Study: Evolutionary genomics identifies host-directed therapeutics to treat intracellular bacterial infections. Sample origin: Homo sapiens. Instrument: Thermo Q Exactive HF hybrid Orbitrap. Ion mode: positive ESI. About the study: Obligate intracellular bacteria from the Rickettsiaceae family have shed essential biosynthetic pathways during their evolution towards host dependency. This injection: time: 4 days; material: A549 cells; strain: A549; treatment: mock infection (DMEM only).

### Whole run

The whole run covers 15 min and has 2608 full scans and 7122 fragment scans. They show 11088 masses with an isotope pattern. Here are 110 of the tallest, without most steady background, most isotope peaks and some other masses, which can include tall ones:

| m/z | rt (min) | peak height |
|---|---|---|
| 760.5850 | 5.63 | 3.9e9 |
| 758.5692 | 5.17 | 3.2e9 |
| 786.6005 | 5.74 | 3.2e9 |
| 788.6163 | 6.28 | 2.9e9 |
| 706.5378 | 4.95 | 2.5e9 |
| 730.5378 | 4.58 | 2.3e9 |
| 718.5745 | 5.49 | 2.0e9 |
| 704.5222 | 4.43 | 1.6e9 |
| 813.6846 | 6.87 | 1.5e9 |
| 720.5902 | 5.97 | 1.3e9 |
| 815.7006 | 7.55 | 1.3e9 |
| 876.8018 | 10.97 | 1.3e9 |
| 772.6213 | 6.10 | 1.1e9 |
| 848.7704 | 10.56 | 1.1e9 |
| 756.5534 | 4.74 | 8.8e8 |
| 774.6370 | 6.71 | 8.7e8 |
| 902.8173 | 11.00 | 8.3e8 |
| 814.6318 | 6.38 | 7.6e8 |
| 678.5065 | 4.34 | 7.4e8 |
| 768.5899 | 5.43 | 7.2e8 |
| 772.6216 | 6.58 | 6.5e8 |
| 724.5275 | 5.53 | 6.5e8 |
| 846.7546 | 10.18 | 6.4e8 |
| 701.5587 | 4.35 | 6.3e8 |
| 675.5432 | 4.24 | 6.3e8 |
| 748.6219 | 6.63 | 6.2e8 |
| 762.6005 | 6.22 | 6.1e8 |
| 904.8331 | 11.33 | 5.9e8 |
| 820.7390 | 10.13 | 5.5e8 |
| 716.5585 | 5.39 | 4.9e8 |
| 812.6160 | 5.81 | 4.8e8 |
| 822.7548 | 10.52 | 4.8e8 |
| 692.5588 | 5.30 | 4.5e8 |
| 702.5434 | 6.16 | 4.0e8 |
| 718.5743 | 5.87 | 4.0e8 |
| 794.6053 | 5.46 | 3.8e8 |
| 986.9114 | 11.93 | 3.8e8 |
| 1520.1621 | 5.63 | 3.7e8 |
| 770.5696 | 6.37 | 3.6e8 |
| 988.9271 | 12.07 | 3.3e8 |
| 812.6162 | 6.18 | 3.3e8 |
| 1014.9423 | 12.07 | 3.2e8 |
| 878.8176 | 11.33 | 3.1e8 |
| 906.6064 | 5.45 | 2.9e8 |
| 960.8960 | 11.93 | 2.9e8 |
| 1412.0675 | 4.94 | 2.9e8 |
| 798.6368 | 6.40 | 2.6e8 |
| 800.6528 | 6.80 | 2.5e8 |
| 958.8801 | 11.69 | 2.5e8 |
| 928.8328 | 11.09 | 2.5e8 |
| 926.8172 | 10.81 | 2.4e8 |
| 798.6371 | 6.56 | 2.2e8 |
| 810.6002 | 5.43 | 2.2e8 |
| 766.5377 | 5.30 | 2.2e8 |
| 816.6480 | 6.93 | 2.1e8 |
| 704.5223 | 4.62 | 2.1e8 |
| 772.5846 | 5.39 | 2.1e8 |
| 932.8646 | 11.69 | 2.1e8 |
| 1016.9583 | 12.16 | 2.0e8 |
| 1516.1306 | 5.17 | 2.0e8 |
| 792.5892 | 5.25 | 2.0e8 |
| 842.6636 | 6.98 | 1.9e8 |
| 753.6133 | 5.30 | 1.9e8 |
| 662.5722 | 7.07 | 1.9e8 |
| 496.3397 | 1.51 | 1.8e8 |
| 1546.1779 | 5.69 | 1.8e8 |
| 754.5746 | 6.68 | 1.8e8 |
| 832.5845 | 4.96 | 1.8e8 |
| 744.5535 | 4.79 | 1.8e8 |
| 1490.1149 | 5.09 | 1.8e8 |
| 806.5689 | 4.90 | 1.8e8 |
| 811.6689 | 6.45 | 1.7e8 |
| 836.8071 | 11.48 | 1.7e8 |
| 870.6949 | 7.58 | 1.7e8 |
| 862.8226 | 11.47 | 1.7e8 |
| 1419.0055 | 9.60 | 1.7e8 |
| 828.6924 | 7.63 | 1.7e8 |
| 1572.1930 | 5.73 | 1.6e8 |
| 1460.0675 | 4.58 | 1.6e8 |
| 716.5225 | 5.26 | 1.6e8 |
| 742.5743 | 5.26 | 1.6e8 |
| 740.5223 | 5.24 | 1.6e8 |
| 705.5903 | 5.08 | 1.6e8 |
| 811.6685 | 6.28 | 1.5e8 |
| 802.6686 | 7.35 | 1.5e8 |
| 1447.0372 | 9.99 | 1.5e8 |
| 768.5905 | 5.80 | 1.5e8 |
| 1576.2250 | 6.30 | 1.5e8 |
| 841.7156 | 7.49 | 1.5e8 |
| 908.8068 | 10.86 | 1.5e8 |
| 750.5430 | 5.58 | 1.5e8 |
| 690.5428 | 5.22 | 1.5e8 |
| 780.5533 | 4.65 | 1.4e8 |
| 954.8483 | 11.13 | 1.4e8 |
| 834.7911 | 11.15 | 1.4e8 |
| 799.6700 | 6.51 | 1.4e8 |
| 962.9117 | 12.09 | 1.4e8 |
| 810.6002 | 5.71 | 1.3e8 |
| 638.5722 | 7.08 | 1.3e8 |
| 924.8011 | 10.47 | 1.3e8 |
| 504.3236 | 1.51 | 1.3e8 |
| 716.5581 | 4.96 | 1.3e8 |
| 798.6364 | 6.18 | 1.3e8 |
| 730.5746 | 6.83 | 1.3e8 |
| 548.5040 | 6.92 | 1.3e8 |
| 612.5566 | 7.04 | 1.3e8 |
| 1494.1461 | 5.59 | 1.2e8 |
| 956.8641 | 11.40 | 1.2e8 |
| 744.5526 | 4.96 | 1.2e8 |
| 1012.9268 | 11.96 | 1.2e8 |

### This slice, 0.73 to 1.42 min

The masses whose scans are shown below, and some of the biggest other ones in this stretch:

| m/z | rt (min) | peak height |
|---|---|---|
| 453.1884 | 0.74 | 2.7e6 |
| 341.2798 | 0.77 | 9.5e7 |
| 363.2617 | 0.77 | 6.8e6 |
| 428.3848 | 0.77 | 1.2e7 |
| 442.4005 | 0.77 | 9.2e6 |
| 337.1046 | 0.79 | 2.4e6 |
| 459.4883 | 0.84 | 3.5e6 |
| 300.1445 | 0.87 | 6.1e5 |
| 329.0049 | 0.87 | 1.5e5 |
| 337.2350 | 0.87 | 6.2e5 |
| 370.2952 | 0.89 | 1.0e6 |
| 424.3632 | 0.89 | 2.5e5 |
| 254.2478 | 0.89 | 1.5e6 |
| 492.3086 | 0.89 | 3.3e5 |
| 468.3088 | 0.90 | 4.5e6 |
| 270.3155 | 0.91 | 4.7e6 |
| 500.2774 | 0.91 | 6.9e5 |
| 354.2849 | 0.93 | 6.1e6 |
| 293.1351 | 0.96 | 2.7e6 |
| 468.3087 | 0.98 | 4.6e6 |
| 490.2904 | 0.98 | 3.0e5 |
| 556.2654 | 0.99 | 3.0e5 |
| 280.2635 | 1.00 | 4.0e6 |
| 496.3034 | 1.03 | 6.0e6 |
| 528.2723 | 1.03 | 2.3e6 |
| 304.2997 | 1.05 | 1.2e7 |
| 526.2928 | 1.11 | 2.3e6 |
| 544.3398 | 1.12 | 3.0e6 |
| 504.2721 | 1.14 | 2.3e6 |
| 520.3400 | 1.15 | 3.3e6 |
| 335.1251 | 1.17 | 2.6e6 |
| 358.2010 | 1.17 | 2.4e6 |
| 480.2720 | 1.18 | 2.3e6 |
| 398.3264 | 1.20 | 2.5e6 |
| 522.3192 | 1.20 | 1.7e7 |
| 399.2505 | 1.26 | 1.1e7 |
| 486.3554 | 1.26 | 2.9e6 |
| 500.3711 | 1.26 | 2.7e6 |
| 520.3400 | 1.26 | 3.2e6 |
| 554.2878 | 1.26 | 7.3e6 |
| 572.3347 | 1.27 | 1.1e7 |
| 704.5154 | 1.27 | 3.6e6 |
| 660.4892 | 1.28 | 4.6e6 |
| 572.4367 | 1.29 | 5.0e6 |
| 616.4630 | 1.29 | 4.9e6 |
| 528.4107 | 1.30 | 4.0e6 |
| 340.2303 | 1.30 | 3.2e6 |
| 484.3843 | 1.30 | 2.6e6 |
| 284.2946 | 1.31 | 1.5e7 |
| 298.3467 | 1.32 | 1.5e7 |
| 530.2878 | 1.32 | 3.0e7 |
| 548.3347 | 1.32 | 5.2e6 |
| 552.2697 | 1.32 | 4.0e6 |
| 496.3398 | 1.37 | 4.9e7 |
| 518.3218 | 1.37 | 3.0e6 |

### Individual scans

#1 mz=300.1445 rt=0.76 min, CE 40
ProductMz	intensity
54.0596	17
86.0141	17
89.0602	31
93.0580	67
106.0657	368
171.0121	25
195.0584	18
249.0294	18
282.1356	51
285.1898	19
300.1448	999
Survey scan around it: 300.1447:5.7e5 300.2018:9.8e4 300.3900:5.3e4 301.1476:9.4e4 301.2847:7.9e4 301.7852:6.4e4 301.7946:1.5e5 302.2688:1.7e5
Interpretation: Ion C14H22NO6+; neutral C14H21NO6, RDBE 5; structure open.
Annotated peaks:
  300.1448 = C14H22NO6+ (precursor)
  282.1356 = C14H20NO5+ (H2O lost)
  106.0657 = C7H8N+
  93.0580 = C6H7N+•
  89.0602 = C4H9O2+

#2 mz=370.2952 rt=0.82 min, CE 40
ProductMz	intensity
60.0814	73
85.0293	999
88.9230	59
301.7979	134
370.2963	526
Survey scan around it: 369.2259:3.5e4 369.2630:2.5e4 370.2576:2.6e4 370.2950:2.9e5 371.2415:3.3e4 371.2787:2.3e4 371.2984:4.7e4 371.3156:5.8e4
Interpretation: The ion is C21H40NO4+. Likely class: Fatty Acyls.
Annotated peaks:
  370.2963 = C21H40NO4+ (precursor)
  85.0293 = C4H5O2+
  60.0814 = C3H10N+

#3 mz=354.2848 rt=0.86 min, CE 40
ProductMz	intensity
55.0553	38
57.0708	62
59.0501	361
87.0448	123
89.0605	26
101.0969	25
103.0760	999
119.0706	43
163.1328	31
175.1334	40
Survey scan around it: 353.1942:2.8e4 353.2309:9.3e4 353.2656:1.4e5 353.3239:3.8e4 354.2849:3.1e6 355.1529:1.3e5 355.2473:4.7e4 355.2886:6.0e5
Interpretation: C17H40NO6+; most likely C17H36O6 as [M+NH4]+. No structure assigned. Likely class: Organooxygen compounds.
Ranked candidates for C17H36O6 [M+NH4]+:
  CCCCOCCOCCOCOCCOCCOCCCC: 38%
  not listed: 62%
Annotated peaks:
  119.0706 = C5H11O3+
  103.0760 = C5H11O2+
  87.0448 = C4H7O2+
  59.0501 = C3H7O+
  57.0708 = C4H9+

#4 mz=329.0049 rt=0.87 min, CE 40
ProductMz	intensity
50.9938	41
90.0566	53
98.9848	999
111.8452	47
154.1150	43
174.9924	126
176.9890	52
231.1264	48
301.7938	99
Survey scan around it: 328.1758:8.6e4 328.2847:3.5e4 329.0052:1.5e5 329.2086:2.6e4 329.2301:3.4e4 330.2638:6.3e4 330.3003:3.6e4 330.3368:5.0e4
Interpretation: Tentative composition C9H19Cl3O4P+. The selected precursor is its M+2 isotope peak.

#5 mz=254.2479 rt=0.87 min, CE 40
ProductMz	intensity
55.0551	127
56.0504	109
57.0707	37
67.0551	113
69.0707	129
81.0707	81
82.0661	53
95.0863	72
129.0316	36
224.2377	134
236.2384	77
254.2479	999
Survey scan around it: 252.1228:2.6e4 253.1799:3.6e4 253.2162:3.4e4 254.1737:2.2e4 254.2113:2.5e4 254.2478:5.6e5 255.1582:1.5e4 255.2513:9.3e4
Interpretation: The ion is C16H32NO+.
Annotated peaks:
  254.2479 = C16H32NO+ (precursor)
  236.2384 = C16H30N+ (H2O lost)
  224.2377 = C15H30N+ (CH2O lost)
  95.0863 = C7H11+
  82.0661 = C5H8N+
  81.0707 = C6H9+
  69.0707 = C5H9+
  67.0551 = C5H7+
  57.0707 = C4H9+
  56.0504 = C3H6N+
  55.0551 = C4H7+

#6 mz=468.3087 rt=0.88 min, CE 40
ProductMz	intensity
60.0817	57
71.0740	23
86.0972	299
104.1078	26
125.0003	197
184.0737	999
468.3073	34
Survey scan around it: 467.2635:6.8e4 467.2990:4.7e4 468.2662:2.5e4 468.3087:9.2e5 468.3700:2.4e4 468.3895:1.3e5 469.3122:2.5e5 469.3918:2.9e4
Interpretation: lysophosphatidylcholine; LPC 14:0; C22H46NO7P; [M+H]+.
Annotated peaks:
  468.3073 = C22H47NO7P+ (precursor)
  184.0737 = C5H15NO4P+
  125.0003 = C2H6O4P+
  86.0972 = C5H12N+
  60.0817 = C3H10N+

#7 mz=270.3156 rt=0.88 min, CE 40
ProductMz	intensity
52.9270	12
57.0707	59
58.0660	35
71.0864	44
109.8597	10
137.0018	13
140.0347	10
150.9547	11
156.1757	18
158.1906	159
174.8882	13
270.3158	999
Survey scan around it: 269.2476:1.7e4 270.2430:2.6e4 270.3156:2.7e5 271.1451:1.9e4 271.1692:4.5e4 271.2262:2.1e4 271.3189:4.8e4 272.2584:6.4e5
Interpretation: C18H40N+; most likely C18H40N as [M]+. No structure assigned. Likely class: Organonitrogen compounds.
Ranked candidates for C18H40N [M]+:
  Dimethyldioctylammonium, CCCCCCCC[N+](C)(C)CCCCCCCC: 29%
  not listed: 71%
Annotated peaks:
  270.3158 = C18H40N+ (precursor)
  158.1906 = C10H24N+
  156.1757 = C10H22N+
  71.0864 = C5H11+
  58.0660 = C3H8N+
  57.0707 = C4H9+

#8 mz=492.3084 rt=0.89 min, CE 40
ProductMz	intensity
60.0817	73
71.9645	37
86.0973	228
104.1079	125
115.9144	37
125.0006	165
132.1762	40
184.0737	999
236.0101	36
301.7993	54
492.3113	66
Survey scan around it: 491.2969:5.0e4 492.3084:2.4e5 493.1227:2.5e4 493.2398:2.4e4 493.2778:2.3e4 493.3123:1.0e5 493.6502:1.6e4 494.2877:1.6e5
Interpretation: lysophosphatidylcholine; LPC 16:2; C24H46NO7P; [M+H]+. Double-bond position and branching are not determined.
Annotated peaks:
  492.3113 = C24H47NO7P+ (precursor)
  184.0737 = C5H15NO4P+
  125.0006 = C2H6O4P+
  104.1079 = C5H14NO+
  86.0973 = C5H12N+
  60.0817 = C3H10N+

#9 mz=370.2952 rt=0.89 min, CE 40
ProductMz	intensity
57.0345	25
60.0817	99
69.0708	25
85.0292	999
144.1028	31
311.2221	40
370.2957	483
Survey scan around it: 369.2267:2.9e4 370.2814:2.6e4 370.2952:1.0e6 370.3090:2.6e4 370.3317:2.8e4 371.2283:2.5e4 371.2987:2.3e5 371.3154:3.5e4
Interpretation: Lipid: CAR 14:1 (C21H39NO4, [M+H]+).
Annotated peaks:
  370.2957 = C21H40NO4+ (precursor)
  85.0292 = C4H5O2+
  60.0817 = C3H10N+

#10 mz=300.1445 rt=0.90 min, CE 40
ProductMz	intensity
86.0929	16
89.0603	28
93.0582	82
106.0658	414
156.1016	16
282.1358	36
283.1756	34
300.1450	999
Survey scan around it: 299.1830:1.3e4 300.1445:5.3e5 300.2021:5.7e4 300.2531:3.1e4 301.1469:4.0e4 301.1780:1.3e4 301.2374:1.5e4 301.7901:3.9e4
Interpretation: C14H22NO6+ fits the precursor's mass; [M+H]+ of C14H21NO6. Structure not assigned.
Annotated peaks:
  300.1450 = C14H22NO6+ (precursor)
  282.1358 = C14H20NO5+ (H2O lost)
  106.0658 = C7H8N+
  93.0582 = C6H7N+•
  89.0603 = C4H9O2+

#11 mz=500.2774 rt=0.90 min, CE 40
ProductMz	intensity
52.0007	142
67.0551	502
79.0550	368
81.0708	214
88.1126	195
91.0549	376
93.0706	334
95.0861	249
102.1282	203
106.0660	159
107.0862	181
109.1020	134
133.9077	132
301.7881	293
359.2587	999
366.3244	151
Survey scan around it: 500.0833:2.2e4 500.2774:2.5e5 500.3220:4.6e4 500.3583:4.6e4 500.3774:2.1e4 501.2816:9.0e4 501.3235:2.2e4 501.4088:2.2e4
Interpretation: Level 3: LPE 20:5 | C25H42NO7P | [M+H]+.
Annotated peaks:
  109.1020 = C8H13+
  107.0862 = C8H11+
  106.0660 = C7H8N+
  102.1282 = C6H16N+
  95.0861 = C7H11+
  93.0706 = C7H9+
  91.0549 = C7H7+
  88.1126 = C5H14N+
  81.0708 = C6H9+
  79.0550 = C6H7+
  67.0551 = C5H7+

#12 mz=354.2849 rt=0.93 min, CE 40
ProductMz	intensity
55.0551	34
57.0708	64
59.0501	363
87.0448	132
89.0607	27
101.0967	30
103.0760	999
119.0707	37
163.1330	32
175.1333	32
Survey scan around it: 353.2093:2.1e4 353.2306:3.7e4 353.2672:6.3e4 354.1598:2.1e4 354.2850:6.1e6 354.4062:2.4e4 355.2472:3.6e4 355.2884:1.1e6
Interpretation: C17H40NO6+; most likely C17H36O6 as [M+NH4]+. No structure assigned. Likely class: Organooxygen compounds.
Ranked candidates for C17H36O6 [M+NH4]+:
  CCCCOCCOCCOCOCCOCCOCCCC: 38%
  not listed: 62%
Annotated peaks:
  103.0760 = C5H11O2+
  87.0448 = C4H7O2+
  59.0501 = C3H7O+
  57.0708 = C4H9+

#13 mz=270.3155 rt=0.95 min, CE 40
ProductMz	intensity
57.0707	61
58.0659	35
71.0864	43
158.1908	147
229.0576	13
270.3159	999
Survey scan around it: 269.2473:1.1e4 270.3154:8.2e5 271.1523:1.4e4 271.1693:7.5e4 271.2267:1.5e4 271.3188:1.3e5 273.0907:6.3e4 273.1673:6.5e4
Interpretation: The ion is C18H40N+. Likely class: Organonitrogen compounds.
Annotated peaks:
  270.3159 = C18H40N+ (precursor)
  158.1908 = C10H24N+
  71.0864 = C5H11+
  58.0659 = C3H8N+
  57.0707 = C4H9+

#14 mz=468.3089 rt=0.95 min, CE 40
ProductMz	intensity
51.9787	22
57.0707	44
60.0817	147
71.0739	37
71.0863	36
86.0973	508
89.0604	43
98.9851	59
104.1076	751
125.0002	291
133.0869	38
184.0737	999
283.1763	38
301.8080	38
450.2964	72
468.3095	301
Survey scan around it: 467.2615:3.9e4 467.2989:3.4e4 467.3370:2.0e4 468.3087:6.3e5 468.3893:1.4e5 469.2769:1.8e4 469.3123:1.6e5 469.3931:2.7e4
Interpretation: LPC 14:0, C22H46NO7P, [M+H]+; lysophosphatidylcholine by its class-specific fragments.
Annotated peaks:
  468.3095 = C22H47NO7P+ (precursor)
  184.0737 = C5H15NO4P+
  125.0002 = C2H6O4P+
  104.1076 = C5H14NO+
  98.9851 = H4O4P+
  89.0604 = C4H9O2+
  86.0973 = C5H12N+
  60.0817 = C3H10N+
  57.0707 = C4H9+

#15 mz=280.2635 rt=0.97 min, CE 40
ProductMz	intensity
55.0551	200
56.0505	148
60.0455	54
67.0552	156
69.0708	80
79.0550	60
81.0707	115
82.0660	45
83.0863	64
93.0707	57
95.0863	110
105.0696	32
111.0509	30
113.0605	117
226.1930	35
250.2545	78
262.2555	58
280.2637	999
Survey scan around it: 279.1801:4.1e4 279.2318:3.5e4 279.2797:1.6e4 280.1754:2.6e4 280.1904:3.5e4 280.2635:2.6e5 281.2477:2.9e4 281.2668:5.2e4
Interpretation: The ion is C18H34NO+.
Annotated peaks:
  280.2637 = C18H34NO+ (precursor)
  262.2555 = C18H32N+ (H2O lost)
  250.2545 = C17H32N+ (CH2O lost)
  105.0696 = C8H9+
  95.0863 = C7H11+
  93.0707 = C7H9+
  83.0863 = C6H11+
  82.0660 = C5H8N+
  81.0707 = C6H9+
  79.0550 = C6H7+
  69.0708 = C5H9+
  67.0552 = C5H7+
  60.0455 = C2H6NO+
  56.0505 = C3H6N+
  55.0551 = C4H7+

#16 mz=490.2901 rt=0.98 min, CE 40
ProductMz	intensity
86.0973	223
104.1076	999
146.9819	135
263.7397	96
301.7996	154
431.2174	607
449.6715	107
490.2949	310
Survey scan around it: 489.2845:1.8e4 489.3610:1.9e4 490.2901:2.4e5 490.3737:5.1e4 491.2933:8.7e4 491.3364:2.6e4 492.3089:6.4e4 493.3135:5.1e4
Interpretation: Elutes with scan 14, and together they fit one molecule, C22H46NO7P, as [M+H]+ there and [M+Na]+ here. Lipid LPC 14:0 (C22H46NO7P, [M+Na]+); chains and positions are not fixed.
Annotated peaks:
  490.2949 = C22H46NNaO7P+ (precursor)
  146.9819 = C2H5NaO4P+
  104.1076 = C5H14NO+
  86.0973 = C5H12N+

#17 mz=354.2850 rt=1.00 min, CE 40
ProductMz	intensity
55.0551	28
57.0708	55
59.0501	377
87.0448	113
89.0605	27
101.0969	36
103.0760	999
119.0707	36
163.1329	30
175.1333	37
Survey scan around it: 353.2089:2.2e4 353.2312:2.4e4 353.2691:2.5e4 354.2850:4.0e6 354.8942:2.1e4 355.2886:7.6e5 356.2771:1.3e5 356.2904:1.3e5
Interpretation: C17H40NO6+; most likely C17H36O6 as [M+NH4]+. No structure assigned. Likely class: Organooxygen compounds.
Ranked candidates for C17H36O6 [M+NH4]+:
  CCCCOCCOCCOCOCCOCCOCCCC: 38%
  not listed: 62%
Annotated peaks:
  103.0760 = C5H11O2+
  87.0448 = C4H7O2+
  59.0501 = C3H7O+
  57.0708 = C4H9+

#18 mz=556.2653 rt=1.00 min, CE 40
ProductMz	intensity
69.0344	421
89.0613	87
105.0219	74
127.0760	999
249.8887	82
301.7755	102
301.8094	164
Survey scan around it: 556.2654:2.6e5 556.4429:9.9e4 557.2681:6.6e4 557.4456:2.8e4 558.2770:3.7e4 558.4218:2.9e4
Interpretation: Small ions: 127.0760 C7H11O2+, 69.0344 C4H5O+. Formula candidates: C29H38N3O8+ 0.22. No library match.

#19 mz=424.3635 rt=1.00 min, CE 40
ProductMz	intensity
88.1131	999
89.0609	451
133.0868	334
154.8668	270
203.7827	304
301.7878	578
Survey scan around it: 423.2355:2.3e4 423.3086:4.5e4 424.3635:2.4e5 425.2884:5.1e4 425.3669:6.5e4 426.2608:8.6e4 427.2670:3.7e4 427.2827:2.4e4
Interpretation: The ion is C22H50NO6+. Likely class: Organooxygen compounds.

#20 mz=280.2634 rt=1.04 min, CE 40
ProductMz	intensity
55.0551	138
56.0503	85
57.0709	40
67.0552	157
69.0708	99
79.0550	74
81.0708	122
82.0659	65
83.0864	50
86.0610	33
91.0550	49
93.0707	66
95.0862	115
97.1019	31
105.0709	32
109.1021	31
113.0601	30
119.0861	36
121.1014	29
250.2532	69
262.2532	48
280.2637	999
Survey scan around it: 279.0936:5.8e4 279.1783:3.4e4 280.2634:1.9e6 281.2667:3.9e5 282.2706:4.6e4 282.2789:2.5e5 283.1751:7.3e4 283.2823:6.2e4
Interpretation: A weak lead: SPB 18:2;O2, C18H35NO2, [M+H-H2O]+.
Annotated peaks:
  280.2637 = C18H34NO+ (precursor)
  121.1014 = C9H13+
  119.0861 = C9H11+
  109.1021 = C8H13+
  105.0709 = C8H9+
  97.1019 = C7H13+
  95.0862 = C7H11+
  93.0707 = C7H9+
  91.0550 = C7H7+
  86.0610 = C4H8NO+
  83.0864 = C6H11+
  82.0659 = C5H8N+
  81.0708 = C6H9+
  79.0550 = C6H7+
  69.0708 = C5H9+
  67.0552 = C5H7+
  57.0709 = C4H9+
  56.0503 = C3H6N+
  55.0551 = C4H7+

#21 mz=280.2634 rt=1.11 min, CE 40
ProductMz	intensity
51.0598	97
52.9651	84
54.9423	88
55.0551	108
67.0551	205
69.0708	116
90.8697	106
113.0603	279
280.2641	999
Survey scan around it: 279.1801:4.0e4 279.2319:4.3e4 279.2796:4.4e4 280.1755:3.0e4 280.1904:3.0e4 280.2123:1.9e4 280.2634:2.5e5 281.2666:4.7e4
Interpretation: Tentative composition C18H34NO+. May be an in-source fragment.

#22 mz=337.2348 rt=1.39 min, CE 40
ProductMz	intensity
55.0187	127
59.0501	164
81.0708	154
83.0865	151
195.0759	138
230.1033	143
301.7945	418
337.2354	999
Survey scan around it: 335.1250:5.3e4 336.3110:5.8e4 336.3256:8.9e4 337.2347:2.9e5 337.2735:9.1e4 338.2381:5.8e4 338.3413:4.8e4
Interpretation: The ion is C18H34NaO4+. Another ion of the same compound would help confirm this.

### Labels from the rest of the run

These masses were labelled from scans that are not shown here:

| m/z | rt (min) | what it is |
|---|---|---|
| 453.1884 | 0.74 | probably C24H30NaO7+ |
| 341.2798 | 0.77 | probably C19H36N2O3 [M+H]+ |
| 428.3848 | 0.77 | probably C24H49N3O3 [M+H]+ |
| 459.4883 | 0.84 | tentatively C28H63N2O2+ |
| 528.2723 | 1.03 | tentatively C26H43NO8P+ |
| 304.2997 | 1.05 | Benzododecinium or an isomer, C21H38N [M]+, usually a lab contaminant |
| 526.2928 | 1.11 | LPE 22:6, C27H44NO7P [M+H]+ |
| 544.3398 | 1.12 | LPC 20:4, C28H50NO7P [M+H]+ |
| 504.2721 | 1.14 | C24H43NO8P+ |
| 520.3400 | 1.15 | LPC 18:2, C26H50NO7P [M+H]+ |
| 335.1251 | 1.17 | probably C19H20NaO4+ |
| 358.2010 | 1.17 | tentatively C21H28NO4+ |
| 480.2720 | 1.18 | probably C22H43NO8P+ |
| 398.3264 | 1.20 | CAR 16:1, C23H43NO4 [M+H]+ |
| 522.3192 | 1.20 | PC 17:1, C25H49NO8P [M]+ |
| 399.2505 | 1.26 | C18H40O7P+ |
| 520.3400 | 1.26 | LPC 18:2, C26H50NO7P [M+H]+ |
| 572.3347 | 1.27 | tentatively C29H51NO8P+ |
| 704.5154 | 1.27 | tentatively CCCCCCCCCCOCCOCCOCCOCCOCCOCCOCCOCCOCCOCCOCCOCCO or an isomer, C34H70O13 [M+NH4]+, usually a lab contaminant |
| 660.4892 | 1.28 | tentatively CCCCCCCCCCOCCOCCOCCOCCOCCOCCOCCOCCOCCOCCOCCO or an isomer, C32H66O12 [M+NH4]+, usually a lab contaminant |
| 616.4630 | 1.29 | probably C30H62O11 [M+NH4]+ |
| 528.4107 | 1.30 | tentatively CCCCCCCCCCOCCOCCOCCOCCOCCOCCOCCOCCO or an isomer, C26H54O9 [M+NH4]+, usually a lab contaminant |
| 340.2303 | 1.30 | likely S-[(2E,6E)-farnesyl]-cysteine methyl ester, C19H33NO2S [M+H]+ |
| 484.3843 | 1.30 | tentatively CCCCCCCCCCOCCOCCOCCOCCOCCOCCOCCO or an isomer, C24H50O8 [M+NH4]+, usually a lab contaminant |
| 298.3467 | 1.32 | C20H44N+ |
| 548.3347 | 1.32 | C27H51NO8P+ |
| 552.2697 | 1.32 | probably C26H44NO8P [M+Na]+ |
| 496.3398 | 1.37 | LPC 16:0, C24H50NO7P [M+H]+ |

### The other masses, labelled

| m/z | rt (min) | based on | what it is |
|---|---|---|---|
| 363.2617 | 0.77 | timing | probably [M+Na]+ of the molecule that gives 341.2798 (C19H36N2O3) |
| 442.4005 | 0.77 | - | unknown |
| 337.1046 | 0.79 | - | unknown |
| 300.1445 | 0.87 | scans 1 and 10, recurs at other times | probably C14H21NO6 [M+H]+ (perhaps background, or a peak's tail) |
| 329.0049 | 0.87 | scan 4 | perhaps an isotope peak of C9H19Cl3O4P+ |
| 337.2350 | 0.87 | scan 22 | probably C18H34NaO4+ |
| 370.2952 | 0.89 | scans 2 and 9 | CAR 14:1, C21H39NO4 [M+H]+ |
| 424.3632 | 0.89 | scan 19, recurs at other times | C22H50NO6+ (perhaps background, or a peak's tail) |
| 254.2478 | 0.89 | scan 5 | C16H32NO+ |
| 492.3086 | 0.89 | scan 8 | LPC 16:2, C24H46NO7P [M+H]+ |
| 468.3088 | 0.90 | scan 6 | LPC 14:0, C22H46NO7P [M+H]+ |
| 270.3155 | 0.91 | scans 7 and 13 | probably C18H40N [M]+ |
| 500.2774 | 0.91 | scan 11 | LPE 20:5, C25H42NO7P [M+H]+ |
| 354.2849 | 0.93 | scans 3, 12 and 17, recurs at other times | probably C17H36O6 [M+NH4]+ (perhaps background, or a peak's tail) |
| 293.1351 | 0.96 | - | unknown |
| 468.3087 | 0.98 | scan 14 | LPC 14:0, C22H46NO7P [M+H]+ |
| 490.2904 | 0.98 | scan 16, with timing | probably [M+Na]+ of the molecule that gives 468.3087 (LPC 14:0) |
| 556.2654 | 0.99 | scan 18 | unknown |
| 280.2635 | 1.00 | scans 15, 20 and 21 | tentatively SPB 18:2;O2, C18H35NO2 [M+H-H2O]+ |
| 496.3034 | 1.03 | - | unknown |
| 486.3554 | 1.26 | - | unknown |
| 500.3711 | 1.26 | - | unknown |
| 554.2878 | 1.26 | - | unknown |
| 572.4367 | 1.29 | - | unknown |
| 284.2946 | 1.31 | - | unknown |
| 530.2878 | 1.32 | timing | probably [M+H]+ of the molecule that gives 552.2697 (C26H44NO8P) |
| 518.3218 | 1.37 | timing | probably [M+Na]+ of the molecule that gives 496.3398 (LPC 16:0) |

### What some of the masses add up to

- At 0.77 min, 2 masses probably come from one molecule, C19H36N2O3: 341.2798 [M+H]+ and 363.2617 [M+Na]+.
- At 0.98 min, 2 masses probably come from one molecule, LPC 14:0 (C22H46NO7P): 468.3087 [M+H]+ and 490.2904 [M+Na]+.
- At 1.32 min, 2 masses probably come from one molecule, C26H44NO8P: 552.2697 [M+Na]+ and 530.2878 [M+H]+.
- At 1.37 min, 2 masses probably come from one molecule, LPC 16:0 (C24H50NO7P): 496.3398 [M+H]+ and 518.3218 [M+Na]+.